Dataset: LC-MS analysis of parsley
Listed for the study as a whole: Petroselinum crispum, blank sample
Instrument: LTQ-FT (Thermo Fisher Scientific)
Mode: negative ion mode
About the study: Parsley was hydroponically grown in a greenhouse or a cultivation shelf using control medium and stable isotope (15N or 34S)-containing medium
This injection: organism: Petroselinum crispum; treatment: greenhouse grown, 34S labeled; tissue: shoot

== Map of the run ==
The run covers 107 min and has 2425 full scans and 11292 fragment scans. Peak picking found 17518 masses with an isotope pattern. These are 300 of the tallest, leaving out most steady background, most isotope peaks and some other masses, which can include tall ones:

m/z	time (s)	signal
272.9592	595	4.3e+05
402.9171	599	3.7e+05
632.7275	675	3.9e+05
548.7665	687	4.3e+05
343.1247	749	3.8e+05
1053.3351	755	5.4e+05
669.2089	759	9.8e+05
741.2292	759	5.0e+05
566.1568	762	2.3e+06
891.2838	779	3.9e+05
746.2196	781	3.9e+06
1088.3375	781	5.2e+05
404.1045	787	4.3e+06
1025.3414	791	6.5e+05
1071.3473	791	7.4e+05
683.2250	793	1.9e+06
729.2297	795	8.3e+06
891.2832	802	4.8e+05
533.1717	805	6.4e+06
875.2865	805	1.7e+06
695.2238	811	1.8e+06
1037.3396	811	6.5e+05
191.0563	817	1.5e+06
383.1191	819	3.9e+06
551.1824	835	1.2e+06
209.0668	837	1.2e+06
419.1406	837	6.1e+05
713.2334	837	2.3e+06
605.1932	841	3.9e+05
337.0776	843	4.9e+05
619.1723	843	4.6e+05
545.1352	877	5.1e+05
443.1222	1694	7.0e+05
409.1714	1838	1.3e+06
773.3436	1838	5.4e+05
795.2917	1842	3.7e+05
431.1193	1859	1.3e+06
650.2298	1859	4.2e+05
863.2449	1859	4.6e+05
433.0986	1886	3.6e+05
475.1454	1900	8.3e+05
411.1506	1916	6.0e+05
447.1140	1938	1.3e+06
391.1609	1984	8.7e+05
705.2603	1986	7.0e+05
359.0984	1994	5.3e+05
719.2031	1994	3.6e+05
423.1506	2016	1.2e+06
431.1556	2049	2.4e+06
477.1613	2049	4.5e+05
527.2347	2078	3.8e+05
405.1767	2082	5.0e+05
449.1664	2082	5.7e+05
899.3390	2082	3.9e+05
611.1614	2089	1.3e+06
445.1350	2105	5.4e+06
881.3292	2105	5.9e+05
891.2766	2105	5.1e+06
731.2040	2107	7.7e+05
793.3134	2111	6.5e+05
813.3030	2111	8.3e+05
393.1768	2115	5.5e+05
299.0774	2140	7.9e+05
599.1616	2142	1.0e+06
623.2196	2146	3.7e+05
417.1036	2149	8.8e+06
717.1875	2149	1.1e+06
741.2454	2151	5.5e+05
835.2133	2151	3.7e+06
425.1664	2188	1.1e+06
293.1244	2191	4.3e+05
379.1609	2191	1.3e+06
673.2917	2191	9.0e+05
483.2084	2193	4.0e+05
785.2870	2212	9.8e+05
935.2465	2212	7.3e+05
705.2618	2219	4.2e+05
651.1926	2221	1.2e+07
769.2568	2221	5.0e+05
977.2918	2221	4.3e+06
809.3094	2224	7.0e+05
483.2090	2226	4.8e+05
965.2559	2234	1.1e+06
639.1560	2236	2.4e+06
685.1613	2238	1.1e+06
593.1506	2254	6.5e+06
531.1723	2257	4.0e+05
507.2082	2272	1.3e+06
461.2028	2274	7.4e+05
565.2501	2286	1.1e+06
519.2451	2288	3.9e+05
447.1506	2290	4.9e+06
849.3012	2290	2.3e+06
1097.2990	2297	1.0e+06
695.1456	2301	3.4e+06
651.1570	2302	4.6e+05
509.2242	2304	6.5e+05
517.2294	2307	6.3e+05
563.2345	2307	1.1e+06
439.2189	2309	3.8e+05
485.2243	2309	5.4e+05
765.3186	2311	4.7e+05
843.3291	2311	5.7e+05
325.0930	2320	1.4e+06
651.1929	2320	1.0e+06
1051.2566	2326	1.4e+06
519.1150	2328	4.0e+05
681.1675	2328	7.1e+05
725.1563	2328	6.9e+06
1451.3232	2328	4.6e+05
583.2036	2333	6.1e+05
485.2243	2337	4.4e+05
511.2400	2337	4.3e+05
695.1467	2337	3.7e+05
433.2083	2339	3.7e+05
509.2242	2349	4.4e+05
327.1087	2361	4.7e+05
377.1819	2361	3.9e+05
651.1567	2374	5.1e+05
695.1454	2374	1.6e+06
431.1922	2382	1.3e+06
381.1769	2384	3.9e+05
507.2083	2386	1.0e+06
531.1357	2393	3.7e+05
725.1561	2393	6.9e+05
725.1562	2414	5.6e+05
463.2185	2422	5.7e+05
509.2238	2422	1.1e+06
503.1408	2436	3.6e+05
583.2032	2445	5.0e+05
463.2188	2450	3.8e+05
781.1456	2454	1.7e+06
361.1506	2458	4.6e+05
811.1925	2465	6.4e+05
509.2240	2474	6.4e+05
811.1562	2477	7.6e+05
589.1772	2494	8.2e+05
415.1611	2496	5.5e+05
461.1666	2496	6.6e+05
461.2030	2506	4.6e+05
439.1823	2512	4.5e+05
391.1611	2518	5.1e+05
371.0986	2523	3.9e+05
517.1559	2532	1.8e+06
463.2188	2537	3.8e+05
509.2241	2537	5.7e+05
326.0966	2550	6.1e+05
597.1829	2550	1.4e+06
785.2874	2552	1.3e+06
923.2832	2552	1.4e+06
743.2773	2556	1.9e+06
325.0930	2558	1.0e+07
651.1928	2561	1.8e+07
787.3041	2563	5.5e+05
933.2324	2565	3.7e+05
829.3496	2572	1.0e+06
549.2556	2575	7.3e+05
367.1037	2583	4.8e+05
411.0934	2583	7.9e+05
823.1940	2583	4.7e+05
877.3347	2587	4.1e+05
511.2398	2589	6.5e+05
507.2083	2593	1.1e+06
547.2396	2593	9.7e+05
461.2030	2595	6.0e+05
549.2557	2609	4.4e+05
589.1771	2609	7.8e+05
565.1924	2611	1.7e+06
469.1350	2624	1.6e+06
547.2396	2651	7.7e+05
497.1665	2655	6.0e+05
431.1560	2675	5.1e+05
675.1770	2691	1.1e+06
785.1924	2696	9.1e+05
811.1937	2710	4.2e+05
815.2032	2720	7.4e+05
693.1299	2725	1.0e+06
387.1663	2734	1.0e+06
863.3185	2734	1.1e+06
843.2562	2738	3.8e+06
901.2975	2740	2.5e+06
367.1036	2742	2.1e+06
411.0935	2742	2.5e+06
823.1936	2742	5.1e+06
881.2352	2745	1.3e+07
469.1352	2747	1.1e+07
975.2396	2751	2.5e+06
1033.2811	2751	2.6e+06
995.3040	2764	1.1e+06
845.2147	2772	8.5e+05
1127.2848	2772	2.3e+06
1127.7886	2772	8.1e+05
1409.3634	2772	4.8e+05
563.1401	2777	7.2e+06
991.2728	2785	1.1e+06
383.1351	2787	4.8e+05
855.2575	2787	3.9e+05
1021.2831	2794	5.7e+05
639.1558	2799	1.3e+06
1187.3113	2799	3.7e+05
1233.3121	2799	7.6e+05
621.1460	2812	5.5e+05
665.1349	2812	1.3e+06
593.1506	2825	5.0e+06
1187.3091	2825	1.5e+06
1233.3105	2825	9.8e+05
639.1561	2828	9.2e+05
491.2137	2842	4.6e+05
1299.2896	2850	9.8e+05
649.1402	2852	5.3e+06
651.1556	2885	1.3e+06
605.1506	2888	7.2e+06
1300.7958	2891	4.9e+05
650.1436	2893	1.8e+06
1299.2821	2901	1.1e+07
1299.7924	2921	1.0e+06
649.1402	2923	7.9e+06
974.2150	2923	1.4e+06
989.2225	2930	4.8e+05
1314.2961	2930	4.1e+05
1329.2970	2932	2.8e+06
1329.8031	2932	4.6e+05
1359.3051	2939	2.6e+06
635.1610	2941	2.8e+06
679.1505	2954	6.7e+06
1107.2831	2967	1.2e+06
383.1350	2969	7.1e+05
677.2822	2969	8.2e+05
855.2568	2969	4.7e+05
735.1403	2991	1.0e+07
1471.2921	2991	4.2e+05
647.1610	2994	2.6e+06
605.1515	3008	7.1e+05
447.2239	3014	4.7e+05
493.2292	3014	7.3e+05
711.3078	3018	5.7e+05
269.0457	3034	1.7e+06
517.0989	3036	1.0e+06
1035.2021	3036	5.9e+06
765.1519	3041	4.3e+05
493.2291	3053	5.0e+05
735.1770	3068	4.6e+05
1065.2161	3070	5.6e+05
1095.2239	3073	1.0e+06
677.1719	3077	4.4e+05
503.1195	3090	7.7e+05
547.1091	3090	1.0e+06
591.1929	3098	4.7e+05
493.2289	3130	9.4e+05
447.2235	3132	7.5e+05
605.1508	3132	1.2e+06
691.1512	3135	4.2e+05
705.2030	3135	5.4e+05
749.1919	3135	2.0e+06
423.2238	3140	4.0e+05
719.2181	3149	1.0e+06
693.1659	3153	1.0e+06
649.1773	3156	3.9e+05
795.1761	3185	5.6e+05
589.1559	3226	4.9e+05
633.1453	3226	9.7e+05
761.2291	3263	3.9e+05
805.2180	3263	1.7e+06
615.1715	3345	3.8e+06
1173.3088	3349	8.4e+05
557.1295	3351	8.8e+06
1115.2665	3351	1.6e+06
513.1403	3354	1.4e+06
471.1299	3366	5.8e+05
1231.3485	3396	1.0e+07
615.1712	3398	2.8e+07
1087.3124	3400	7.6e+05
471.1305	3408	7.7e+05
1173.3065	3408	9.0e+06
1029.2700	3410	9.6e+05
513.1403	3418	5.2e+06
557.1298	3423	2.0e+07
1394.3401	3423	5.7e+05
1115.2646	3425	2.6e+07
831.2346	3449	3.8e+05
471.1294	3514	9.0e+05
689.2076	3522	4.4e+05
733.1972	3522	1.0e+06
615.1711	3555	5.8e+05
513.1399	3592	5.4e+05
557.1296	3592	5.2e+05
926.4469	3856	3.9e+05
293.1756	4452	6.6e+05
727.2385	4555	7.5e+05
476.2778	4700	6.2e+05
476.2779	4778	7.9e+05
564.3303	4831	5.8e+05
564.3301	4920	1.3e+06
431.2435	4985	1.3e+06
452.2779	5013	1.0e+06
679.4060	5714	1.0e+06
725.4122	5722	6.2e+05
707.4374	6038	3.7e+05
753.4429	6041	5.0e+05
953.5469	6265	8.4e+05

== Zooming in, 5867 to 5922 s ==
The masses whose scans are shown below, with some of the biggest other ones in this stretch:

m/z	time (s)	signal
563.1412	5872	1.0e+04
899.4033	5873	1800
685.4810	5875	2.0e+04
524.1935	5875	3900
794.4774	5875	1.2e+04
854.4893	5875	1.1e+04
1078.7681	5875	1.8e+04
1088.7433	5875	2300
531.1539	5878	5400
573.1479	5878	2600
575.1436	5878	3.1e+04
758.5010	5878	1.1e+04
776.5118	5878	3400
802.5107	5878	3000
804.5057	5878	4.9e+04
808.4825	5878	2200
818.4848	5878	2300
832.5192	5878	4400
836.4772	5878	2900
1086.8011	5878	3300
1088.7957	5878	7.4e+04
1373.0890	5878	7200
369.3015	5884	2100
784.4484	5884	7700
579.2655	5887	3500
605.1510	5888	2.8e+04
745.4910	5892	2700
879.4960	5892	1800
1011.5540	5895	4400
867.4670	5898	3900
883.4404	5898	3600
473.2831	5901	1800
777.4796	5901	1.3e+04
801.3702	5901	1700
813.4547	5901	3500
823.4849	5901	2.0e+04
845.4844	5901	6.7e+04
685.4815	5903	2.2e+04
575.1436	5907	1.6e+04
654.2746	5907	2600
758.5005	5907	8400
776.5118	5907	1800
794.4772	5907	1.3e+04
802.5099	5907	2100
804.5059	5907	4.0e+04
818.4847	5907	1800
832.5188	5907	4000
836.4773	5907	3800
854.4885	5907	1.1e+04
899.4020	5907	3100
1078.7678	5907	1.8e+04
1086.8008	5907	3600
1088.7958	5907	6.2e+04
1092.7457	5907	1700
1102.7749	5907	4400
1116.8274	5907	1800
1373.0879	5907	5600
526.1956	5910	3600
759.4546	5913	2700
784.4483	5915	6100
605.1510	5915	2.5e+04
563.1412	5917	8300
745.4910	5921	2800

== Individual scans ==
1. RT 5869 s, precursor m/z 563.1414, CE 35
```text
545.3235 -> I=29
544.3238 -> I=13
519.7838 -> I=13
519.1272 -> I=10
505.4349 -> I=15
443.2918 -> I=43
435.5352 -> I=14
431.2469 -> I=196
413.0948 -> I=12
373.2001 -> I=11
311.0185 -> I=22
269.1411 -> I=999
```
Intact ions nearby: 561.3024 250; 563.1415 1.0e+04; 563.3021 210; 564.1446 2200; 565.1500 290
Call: Best ion formula, uncertain: C26H27O14-. A better scan would help confirm this.

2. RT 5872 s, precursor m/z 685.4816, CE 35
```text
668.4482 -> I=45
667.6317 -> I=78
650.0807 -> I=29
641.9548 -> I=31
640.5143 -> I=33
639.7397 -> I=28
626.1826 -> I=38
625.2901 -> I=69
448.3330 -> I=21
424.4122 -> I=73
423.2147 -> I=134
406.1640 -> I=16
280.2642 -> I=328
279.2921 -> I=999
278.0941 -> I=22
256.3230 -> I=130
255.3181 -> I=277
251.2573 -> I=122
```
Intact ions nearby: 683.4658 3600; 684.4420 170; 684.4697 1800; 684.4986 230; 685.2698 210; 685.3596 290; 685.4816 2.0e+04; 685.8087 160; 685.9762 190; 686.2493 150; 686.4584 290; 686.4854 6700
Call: The ion is C38H70O8P-. A better scan would help confirm this. Much of the strong signal is not assigned to this ion.

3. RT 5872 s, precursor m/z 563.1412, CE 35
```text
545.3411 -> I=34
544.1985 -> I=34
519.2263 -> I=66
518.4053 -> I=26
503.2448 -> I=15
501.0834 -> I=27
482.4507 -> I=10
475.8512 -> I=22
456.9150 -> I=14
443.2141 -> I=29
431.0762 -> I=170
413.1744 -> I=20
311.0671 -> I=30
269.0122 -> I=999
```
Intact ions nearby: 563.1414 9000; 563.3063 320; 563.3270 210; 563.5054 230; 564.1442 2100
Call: Best ion formula, uncertain: C26H27O14-. A better scan would help confirm this. Much of the strong signal is not assigned to this ion.

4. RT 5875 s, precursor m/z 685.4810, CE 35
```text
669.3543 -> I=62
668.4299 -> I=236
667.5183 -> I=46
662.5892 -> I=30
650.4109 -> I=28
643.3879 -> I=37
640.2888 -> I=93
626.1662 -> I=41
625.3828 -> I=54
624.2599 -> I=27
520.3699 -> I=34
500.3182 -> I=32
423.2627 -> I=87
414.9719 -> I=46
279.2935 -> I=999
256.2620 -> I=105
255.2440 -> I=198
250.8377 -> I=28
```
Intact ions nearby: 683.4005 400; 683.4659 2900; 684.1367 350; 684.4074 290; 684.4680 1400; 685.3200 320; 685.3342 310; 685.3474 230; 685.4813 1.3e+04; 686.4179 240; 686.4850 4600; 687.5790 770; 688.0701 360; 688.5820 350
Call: The ion is C38H70O8P-. A better scan would help confirm this. Much of the strong signal is not assigned to this ion.

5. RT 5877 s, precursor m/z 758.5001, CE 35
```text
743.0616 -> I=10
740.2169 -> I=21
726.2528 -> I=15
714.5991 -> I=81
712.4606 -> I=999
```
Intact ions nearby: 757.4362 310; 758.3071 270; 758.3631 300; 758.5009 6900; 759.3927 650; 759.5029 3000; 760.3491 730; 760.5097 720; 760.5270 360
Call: Neutral losses: C2H6O to 712.4606. Tentative formulas, best first: C47H68NO7-, score 0.35.

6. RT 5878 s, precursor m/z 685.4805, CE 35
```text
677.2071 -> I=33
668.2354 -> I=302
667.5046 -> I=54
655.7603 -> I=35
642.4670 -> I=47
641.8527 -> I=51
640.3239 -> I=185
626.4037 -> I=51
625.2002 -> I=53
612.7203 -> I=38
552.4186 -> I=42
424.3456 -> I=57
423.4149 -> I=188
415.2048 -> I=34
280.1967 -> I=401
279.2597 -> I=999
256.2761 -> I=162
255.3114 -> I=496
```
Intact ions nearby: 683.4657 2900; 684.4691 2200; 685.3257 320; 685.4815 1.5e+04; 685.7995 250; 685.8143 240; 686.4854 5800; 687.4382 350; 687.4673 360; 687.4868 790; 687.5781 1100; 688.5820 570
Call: Best ion formula, uncertain: C38H70O8P-. Much of the strong signal is not assigned to this ion.

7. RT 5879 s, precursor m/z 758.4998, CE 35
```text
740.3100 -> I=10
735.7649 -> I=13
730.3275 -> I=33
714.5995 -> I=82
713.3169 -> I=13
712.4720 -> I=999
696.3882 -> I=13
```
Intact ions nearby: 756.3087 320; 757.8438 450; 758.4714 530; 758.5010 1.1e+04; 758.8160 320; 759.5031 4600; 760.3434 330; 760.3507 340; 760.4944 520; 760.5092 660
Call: Tentative formulas, best first: C47H68NO7-, score 0.27.

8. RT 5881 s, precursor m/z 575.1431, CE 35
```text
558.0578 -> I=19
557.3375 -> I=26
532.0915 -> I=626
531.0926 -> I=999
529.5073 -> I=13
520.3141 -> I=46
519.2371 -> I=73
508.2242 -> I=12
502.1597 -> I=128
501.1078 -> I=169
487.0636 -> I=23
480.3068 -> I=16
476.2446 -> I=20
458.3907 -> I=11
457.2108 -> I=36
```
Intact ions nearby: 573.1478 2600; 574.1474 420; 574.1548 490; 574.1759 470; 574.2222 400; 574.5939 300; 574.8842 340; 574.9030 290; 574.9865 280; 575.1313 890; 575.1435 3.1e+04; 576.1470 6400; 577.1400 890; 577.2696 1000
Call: Tentative formulas, best first: C34H24FN2O4S-, score 0.31.

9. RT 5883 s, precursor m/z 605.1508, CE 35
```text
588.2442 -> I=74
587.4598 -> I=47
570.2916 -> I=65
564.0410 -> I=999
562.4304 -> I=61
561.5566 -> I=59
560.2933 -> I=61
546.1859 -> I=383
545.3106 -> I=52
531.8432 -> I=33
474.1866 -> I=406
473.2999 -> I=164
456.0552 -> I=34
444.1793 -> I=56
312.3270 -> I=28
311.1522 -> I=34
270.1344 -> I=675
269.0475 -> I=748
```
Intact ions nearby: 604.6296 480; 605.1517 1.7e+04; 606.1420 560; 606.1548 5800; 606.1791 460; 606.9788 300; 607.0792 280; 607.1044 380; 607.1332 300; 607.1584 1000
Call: The ion is C28H29O15-. A better scan would help confirm this. Much of the strong signal is not assigned to this ion.

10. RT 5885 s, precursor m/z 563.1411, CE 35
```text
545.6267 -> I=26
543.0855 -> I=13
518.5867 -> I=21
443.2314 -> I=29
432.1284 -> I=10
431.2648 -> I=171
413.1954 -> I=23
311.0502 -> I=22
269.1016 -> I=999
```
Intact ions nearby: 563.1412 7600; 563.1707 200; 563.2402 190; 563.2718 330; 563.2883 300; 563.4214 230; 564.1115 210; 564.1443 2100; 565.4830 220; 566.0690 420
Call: The ion is C26H27O14-. A better scan would help confirm this.

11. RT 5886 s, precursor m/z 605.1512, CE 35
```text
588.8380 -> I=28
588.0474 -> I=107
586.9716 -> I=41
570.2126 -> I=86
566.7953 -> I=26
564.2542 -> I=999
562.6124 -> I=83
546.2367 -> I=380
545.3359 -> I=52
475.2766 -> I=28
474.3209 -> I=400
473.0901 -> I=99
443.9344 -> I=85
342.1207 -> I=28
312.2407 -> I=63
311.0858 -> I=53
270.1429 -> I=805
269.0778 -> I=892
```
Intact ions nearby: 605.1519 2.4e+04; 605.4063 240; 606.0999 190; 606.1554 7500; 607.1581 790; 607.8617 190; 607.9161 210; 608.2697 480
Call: Best ion formula, uncertain: C28H29O15-. Much of the strong signal is not assigned to this ion.

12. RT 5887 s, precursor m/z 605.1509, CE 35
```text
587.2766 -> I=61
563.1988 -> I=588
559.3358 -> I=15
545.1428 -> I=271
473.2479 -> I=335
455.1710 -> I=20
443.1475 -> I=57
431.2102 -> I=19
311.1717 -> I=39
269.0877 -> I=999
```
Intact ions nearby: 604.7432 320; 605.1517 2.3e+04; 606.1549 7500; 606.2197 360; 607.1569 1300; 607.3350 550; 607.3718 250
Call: Best ion formula, uncertain: C28H29O15-. A better scan would help confirm this. Much of the strong signal is not assigned to this ion.

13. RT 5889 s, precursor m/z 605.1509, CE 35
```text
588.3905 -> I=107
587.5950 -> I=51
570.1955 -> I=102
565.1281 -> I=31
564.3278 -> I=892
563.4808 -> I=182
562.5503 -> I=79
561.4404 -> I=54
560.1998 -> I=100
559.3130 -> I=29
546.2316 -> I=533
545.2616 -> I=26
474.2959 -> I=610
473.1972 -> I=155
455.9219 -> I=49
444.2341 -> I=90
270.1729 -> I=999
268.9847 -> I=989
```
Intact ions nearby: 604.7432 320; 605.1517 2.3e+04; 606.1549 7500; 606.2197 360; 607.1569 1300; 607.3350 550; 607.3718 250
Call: Best ion formula, uncertain: C28H29O15-. A better scan would help confirm this. Much of the strong signal is not assigned to this ion.

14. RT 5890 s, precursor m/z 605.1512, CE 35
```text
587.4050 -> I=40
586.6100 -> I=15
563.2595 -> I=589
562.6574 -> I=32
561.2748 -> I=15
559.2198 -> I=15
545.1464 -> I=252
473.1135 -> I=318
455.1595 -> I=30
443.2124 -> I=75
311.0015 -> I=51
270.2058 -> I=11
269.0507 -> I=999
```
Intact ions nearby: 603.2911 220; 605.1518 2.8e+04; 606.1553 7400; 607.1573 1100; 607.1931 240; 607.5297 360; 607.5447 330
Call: The ion is C28H29O15-. A better scan would help confirm this.

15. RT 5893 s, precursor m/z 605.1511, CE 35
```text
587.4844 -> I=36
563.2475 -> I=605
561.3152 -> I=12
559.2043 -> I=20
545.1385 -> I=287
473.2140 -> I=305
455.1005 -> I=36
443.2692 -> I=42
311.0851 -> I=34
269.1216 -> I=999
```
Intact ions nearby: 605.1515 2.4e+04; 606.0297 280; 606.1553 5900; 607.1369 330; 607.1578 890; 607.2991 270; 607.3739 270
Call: Best ion formula, uncertain: C28H29O15-. A better scan would help confirm this. Much of the strong signal is not assigned to this ion.

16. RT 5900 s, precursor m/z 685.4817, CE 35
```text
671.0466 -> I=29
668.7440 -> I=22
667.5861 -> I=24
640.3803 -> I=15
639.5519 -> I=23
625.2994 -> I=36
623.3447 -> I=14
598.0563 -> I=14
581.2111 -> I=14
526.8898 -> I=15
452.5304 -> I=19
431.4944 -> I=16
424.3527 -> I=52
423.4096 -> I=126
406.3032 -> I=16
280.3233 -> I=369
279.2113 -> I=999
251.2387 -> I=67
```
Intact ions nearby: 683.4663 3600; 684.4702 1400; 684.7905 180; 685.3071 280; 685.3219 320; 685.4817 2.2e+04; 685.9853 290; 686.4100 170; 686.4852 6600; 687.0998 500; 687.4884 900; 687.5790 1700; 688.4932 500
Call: C38H70O8P-; most likely C38H71O8P as [M-H]-. No structure assigned. A better scan would help confirm this. (p = 0.93).
Peak formulas, by exact mass: 279.2113: C21H27-; 251.2387: C17H31O-
Ranked candidates for C38H71O8P [M-H]-: CCCCCC=CCC=CCCCCCCCC(=O)OCC(COP(=O)(O)OC)OC(=O)CCCCCCCCCCCCCCC (in silico) (0.12); CCCCCCC=CCCCCCCCC(=O)OCC(COP(=O)(O)OC)OC(=O)CCCCCCCC=CCCCCCCCC (0.10); CCCCCCCC=CCCCCCCCC(=O)OCC(COP(=O)(O)OC)OC(=O)CCCCCCCC=CCCCCCCC (0.03); not listed (0.75)

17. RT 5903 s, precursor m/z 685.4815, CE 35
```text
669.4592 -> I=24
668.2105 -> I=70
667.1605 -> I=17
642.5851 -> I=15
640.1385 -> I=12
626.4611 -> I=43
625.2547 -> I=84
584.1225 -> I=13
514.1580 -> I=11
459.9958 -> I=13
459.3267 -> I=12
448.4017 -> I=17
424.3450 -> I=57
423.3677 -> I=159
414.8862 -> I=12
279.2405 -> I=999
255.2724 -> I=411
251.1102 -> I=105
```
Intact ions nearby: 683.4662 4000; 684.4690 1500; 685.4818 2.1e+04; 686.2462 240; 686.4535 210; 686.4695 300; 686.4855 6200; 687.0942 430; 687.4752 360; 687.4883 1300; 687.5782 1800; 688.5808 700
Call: Best ion formula, uncertain: C38H70O8P-. A better scan would help confirm this. Much of the strong signal is not assigned to this ion.

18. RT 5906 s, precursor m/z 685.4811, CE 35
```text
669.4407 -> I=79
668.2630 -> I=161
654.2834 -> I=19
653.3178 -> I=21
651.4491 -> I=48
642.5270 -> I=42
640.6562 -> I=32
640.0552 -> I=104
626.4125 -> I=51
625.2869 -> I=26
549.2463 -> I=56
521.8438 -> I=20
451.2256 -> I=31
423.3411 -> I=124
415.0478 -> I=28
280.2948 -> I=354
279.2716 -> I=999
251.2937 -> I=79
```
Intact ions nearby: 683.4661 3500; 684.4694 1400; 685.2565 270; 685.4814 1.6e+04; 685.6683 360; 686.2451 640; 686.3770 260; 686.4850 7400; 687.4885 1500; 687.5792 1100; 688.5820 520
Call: Best ion formula, uncertain: C38H70O8P-. A better scan would help confirm this.

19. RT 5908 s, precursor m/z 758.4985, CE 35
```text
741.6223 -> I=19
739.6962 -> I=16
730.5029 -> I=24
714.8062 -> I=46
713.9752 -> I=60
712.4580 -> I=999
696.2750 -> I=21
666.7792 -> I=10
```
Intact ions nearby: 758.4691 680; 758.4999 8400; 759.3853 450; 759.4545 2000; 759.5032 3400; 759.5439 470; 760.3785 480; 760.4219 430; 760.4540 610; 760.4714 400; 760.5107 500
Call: Best ion formula, uncertain: C40H73NO10P-. (p = 0.55).
Peak formulas, by exact mass: 712.4580: C38H67NO9P-

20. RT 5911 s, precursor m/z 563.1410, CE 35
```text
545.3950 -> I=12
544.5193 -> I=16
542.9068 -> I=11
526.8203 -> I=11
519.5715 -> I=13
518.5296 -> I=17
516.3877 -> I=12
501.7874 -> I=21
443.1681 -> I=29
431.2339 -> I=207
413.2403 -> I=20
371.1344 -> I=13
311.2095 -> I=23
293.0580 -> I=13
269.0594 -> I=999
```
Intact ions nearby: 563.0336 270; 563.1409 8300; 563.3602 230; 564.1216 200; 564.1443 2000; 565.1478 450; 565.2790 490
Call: The ion is C26H27O14-. A better scan would help confirm this.

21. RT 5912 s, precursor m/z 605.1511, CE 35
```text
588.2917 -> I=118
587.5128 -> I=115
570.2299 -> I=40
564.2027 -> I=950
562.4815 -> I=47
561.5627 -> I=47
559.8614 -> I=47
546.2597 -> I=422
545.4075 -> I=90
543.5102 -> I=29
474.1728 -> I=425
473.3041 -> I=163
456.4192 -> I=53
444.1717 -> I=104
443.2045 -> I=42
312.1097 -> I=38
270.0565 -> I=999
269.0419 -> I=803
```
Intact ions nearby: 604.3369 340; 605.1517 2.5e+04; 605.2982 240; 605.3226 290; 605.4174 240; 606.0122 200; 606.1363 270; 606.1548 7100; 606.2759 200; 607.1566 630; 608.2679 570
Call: Best ion formula, uncertain: C28H29O15-. Much of the strong signal is not assigned to this ion.

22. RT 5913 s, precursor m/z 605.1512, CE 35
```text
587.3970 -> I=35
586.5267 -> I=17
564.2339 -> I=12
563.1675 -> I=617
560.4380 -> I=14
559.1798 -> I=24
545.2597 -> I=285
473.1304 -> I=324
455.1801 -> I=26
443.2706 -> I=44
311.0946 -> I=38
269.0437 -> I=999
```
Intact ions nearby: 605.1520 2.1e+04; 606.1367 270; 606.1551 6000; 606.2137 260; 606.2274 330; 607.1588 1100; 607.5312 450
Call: The ion is C28H29O15-. A better scan would help confirm this.

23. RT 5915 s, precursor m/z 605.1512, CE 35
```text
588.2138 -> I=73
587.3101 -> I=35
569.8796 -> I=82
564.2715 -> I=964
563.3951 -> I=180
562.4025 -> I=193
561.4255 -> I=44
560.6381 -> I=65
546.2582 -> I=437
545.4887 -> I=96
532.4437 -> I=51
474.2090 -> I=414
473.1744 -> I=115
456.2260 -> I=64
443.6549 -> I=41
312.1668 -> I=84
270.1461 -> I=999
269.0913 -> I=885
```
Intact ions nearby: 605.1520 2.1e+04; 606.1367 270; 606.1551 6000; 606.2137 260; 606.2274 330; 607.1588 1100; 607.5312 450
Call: Best ion formula, uncertain: C28H29O15-. A better scan would help confirm this. Much of the strong signal is not assigned to this ion.

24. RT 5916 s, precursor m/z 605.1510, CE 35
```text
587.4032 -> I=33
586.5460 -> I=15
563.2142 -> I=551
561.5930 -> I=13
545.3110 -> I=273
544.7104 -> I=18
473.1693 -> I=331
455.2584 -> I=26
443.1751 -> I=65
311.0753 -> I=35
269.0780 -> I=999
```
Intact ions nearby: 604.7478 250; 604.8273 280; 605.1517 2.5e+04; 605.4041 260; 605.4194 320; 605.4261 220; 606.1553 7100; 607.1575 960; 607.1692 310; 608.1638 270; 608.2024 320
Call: Best ion formula, uncertain: C28H29O15-. A better scan would help confirm this. Much of the strong signal is not assigned to this ion.

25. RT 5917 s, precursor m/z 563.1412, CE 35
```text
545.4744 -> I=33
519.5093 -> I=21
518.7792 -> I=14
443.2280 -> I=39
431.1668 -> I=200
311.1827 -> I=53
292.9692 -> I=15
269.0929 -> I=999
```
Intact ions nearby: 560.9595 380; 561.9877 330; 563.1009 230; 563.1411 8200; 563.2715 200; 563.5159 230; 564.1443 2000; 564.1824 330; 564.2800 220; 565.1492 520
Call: The ion is C26H27O14-. A better scan would help confirm this. Much of the strong signal is not assigned to this ion.

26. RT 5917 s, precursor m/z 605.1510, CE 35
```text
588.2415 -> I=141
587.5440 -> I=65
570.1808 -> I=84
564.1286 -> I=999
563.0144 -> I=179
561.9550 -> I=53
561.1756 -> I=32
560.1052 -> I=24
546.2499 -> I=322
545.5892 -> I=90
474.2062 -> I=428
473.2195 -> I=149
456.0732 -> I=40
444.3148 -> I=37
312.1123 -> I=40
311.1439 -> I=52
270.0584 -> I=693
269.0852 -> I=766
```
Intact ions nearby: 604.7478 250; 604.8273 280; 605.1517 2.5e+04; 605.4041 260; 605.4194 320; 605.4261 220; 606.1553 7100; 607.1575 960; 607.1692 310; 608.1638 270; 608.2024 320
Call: Best ion formula, uncertain: C28H29O15-. Much of the strong signal is not assigned to this ion.

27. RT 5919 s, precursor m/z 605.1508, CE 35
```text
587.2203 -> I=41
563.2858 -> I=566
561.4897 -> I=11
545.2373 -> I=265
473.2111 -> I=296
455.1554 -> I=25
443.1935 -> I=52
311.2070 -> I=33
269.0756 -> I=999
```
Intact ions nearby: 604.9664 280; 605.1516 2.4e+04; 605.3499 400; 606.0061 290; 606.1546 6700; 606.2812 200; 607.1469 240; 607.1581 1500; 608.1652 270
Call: Best ion formula, uncertain: C28H29O15-. A better scan would help confirm this. Much of the strong signal is not assigned to this ion.

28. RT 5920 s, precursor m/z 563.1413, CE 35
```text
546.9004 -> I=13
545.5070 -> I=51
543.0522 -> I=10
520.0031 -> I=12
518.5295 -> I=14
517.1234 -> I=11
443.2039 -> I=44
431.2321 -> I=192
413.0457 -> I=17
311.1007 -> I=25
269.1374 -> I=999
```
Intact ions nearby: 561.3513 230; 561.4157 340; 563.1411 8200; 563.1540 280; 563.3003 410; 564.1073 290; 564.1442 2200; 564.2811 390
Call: The ion is C26H27O14-. A better scan would help confirm this.

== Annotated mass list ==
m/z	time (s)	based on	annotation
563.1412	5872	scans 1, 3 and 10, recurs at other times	tentatively C26H27O14- (perhaps background, or a peak's tail)
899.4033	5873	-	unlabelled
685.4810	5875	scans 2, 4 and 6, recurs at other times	probably C38H70O8P- (the spectrum may be mixed) (perhaps background, or a peak's tail)
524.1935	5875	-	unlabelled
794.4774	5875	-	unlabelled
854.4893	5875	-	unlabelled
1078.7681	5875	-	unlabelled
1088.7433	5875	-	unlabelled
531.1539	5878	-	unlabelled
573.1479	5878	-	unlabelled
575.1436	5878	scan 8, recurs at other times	unlabelled (perhaps background, or a peak's tail)
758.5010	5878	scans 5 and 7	unlabelled
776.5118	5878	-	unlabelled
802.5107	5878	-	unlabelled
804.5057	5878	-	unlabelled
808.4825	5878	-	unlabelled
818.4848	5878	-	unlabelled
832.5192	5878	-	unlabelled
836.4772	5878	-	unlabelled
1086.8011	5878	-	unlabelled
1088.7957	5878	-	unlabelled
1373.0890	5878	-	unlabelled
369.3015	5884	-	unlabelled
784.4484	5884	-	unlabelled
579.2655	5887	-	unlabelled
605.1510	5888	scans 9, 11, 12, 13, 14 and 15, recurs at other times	probably C28H29O15- (the spectrum may be mixed) (perhaps background, or a peak's tail)
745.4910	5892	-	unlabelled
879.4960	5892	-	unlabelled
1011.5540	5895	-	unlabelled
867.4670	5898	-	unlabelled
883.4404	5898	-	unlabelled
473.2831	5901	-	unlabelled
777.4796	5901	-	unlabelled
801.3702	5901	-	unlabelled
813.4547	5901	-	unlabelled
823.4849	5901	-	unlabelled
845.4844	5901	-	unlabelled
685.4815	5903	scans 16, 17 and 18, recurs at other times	probably C38H71O8P [M-H]- (perhaps background, or a peak's tail)
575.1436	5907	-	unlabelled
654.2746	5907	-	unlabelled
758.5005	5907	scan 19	tentatively C40H73NO10P-
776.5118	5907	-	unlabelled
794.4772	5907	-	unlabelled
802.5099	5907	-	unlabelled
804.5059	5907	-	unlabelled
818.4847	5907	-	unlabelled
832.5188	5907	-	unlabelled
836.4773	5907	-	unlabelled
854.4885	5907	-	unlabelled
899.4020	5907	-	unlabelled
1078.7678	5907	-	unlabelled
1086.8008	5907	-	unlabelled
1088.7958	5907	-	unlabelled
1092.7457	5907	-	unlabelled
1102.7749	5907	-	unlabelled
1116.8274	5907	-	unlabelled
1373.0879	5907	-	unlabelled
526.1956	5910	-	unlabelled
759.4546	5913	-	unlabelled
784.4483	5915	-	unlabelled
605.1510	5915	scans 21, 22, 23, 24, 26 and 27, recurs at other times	tentatively C28H29O15- (the spectrum may be mixed) (perhaps background, or a peak's tail)
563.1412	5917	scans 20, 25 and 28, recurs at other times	probably C26H27O14- (perhaps background, or a peak's tail)
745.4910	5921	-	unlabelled